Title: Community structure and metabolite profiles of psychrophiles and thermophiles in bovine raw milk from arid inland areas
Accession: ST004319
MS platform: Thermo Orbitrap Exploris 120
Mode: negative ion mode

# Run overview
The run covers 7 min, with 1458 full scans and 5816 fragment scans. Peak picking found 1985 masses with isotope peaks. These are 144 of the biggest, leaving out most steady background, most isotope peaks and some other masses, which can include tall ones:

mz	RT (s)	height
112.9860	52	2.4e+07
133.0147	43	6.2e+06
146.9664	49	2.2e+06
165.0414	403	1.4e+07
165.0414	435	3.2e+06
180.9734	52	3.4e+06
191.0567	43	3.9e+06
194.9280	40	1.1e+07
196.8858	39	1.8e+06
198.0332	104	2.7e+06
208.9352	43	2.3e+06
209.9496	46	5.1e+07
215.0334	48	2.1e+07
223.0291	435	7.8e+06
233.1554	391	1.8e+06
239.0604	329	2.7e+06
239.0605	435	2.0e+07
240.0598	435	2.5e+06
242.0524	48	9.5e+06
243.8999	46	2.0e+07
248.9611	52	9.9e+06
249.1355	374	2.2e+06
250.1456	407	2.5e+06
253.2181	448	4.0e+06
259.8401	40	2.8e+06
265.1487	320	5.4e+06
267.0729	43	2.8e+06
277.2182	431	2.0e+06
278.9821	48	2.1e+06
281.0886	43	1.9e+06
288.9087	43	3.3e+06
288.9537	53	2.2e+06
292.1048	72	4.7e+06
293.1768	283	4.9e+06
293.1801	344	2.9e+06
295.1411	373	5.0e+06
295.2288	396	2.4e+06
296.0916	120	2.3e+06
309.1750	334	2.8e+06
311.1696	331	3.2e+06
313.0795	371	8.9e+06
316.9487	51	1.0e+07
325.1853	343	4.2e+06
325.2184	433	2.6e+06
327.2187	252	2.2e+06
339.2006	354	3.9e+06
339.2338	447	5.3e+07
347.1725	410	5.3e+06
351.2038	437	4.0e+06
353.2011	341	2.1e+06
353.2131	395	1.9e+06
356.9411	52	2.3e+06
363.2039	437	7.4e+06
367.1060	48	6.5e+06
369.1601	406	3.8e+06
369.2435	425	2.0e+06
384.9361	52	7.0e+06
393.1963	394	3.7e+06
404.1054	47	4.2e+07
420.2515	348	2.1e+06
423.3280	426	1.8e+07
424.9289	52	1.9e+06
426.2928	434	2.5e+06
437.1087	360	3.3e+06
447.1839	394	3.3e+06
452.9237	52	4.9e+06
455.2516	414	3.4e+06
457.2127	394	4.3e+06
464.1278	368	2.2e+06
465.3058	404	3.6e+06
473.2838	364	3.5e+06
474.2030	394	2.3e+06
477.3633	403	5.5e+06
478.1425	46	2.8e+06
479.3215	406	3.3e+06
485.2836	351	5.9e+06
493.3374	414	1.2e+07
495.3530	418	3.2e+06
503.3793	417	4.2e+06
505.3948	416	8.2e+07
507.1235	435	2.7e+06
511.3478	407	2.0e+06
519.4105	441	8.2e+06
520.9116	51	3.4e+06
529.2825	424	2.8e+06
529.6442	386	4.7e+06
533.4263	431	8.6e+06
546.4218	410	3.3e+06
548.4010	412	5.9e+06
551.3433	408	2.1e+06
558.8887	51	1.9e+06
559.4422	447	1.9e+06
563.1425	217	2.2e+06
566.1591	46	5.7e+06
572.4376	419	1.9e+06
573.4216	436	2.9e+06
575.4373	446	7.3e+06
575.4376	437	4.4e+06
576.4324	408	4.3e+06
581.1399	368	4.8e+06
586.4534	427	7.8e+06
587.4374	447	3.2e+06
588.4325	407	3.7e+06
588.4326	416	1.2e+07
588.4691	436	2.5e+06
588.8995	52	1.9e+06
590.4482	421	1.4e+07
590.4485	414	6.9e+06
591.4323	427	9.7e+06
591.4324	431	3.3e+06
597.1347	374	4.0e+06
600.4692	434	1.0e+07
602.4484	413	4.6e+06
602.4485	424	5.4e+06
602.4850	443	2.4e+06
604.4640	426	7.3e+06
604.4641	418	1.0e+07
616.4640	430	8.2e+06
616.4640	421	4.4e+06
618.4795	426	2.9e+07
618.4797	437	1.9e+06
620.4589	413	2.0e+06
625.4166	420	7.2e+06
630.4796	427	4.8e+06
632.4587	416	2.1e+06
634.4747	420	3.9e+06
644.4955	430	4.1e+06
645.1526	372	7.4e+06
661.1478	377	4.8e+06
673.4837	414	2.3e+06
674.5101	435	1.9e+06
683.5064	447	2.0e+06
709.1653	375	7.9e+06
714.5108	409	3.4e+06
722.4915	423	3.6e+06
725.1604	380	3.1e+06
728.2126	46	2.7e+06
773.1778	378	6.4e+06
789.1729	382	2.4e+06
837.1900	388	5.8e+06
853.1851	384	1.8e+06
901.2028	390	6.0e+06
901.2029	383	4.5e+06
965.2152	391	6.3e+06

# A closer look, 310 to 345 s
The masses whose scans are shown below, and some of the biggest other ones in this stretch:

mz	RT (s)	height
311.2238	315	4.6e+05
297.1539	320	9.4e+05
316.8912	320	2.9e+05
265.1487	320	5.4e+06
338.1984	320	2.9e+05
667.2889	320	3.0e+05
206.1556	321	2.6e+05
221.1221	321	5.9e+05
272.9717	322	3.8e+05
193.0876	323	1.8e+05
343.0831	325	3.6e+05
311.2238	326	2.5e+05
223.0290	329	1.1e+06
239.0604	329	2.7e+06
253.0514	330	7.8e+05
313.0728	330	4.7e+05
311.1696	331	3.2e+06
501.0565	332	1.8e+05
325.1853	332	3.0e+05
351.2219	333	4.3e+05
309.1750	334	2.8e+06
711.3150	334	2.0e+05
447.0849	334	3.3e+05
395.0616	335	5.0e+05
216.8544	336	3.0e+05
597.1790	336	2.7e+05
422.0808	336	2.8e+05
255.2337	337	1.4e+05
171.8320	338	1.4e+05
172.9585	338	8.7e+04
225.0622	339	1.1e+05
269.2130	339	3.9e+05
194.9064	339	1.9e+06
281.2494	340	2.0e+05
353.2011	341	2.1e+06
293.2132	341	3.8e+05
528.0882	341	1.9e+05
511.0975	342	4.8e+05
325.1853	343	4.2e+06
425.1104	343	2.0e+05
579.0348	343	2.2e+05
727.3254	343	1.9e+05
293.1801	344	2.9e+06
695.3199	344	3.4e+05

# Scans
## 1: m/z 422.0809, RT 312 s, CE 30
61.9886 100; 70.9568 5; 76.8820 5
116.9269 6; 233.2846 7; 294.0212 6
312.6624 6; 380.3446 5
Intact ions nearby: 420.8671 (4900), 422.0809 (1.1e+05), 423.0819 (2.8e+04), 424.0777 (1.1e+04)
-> Ranked ion formulas (unconfirmed): C22H17NO6P- 0.21.

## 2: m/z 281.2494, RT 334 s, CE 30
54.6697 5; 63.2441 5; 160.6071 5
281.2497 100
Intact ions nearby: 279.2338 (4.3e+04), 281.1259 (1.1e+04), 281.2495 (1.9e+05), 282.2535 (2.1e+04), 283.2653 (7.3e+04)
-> Composition C18H33O2-; not identified further. This scan alone may not settle the call.

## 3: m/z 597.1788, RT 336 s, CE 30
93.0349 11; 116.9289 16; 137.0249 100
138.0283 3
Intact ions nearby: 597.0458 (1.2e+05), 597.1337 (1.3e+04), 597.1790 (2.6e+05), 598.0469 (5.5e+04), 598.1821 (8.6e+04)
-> Likely formula C34H30O10 ([M-H]-, ion C34H29O10-). Confidence 0.87.
Chance of each structure for C34H30O10 [M-H]-: Quiquesetinerviusin a, COc1cc(C2Oc3c(OC)cc(C=CCOC(=O)c4ccc(O)cc4)cc3C2COC(=O)c2ccc(O)cc2)ccc1O, p=0.48; not listed, p=0.52
Annotated peaks: m/z 93.0349 C6H5O-; m/z 137.0249 C7H5O3-

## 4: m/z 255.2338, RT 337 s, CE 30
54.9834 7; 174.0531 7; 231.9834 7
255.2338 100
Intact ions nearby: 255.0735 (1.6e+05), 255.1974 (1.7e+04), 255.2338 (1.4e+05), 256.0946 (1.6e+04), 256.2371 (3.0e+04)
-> Tentative composition C16H31O2-. The spectrum may be mixed.

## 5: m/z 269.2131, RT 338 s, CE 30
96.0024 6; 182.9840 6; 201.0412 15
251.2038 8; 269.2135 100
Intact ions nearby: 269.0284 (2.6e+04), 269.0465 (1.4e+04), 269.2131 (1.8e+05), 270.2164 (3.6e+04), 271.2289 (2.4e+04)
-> Tentative composition C16H29O3-.

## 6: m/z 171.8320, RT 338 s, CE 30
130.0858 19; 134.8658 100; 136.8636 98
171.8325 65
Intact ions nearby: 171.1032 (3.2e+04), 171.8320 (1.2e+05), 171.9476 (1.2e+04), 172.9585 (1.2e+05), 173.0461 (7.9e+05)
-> Reads as inorganic or metal-containing ion. This scan alone may not settle the call. Confidence 0.78.

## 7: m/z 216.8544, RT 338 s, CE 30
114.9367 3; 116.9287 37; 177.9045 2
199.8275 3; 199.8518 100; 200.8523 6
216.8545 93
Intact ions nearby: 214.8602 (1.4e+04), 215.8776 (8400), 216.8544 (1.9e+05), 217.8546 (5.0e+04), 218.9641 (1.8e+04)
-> Reads as inorganic or metal-containing ion. Confidence 0.80.

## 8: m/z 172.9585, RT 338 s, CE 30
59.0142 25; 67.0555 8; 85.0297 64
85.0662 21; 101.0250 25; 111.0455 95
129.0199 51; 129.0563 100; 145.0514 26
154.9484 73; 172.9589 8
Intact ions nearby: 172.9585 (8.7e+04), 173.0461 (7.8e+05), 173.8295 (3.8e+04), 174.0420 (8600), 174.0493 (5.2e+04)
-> Mass differences fit H2O to 154.9484. The spectrum may be mixed.

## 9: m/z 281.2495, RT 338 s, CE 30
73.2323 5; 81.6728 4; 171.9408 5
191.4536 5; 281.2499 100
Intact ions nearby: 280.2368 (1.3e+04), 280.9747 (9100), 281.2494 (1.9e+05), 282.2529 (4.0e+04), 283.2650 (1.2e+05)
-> Tentative composition C18H33O2-. This scan alone may not settle the call.

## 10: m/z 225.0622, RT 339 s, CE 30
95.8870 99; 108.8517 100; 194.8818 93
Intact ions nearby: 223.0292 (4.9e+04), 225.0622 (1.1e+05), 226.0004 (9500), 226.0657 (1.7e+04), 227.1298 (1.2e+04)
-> Tentative composition C7H13O8-. Some main peaks are unassigned, so the spectrum may be mixed.

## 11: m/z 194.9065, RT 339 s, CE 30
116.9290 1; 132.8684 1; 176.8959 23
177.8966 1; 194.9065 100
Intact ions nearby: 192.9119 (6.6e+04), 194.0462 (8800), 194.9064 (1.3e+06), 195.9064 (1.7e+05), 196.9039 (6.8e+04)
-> Reads as inorganic or metal-containing ion. Confidence 0.80.

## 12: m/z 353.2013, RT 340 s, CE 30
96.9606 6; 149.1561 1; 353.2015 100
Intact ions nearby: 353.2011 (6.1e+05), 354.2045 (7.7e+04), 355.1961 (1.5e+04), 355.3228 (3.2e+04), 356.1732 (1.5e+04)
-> Tentative composition C16H33O6S-. This scan alone may not settle the call. Confidence 0.88.
Annotated peaks: m/z 96.9606 HO4S-; m/z 353.2015 C16H33O6S- (precursor)

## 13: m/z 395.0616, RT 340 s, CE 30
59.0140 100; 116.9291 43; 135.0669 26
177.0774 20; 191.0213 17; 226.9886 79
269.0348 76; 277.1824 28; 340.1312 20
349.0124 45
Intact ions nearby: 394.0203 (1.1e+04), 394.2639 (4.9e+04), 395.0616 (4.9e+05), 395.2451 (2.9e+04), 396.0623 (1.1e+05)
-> Unknown.

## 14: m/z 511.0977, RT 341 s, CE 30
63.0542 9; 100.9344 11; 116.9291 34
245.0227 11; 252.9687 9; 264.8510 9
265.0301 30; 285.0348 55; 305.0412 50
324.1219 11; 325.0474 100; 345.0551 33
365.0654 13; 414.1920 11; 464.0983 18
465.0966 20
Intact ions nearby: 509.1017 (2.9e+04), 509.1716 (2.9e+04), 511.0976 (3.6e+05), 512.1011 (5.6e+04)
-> Ranked ion formulas (unconfirmed): C17H24N2O14P- 0.33.

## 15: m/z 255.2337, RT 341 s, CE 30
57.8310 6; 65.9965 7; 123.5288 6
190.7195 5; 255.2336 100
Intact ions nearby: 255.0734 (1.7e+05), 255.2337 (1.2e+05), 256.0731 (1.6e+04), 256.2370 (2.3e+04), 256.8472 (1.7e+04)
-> Composition C16H31O2-; not identified further. This scan alone may not settle the call. The spectrum may be mixed.

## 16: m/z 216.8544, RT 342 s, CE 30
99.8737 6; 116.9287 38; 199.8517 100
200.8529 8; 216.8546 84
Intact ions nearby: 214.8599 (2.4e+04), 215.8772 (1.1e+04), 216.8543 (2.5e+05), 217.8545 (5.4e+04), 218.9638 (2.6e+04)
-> Reads as inorganic or metal-containing ion. Confidence 0.80.

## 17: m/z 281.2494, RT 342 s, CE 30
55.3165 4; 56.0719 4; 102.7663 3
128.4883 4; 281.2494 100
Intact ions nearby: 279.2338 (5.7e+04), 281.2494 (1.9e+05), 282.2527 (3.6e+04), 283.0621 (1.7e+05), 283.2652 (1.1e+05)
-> Composition C18H33O2-; not identified further. This scan alone may not settle the call.

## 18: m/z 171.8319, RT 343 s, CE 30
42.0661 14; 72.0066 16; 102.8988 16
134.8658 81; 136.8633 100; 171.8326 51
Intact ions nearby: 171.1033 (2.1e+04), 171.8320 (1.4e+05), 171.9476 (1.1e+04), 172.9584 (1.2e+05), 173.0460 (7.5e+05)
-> Reads as inorganic or metal-containing ion. This scan alone may not settle the call. Confidence 0.78.

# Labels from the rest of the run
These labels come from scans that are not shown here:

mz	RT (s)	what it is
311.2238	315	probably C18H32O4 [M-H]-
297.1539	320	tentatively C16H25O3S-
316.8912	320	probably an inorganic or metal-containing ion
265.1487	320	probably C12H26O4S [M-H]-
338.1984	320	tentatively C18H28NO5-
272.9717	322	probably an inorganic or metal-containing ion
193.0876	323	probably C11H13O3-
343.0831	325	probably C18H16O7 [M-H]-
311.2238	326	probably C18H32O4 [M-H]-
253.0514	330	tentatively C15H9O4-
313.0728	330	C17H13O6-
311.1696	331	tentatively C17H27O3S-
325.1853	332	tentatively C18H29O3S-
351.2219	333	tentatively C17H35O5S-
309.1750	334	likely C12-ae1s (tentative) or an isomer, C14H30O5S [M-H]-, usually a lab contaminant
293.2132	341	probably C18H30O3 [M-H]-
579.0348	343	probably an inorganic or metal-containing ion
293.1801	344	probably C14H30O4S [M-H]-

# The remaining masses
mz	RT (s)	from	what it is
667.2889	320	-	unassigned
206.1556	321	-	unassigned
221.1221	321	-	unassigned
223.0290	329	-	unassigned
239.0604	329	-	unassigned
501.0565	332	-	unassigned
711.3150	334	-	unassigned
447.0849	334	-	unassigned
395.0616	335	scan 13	unassigned
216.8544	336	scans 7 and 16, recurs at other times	probably an inorganic or metal-containing ion (perhaps background, or a peak's tail)
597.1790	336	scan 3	probably C34H30O10 [M-H]-
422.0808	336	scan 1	unassigned
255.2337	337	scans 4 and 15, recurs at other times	tentatively C16H31O2- (the spectrum may be mixed) (perhaps background, or a peak's tail)
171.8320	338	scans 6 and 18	probably an inorganic or metal-containing ion
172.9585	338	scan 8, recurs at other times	unassigned (perhaps background, or a peak's tail)
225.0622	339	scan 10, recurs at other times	tentatively C7H13O8- (the spectrum may be mixed) (perhaps background, or a peak's tail)
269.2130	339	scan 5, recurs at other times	tentatively C16H29O3- (perhaps background, or a peak's tail)
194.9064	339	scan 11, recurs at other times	probably an inorganic or metal-containing ion (perhaps background, or a peak's tail)
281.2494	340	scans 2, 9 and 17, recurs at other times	probably C18H33O2- (perhaps background, or a peak's tail)
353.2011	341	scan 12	tentatively C16H33O6S-
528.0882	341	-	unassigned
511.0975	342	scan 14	unassigned
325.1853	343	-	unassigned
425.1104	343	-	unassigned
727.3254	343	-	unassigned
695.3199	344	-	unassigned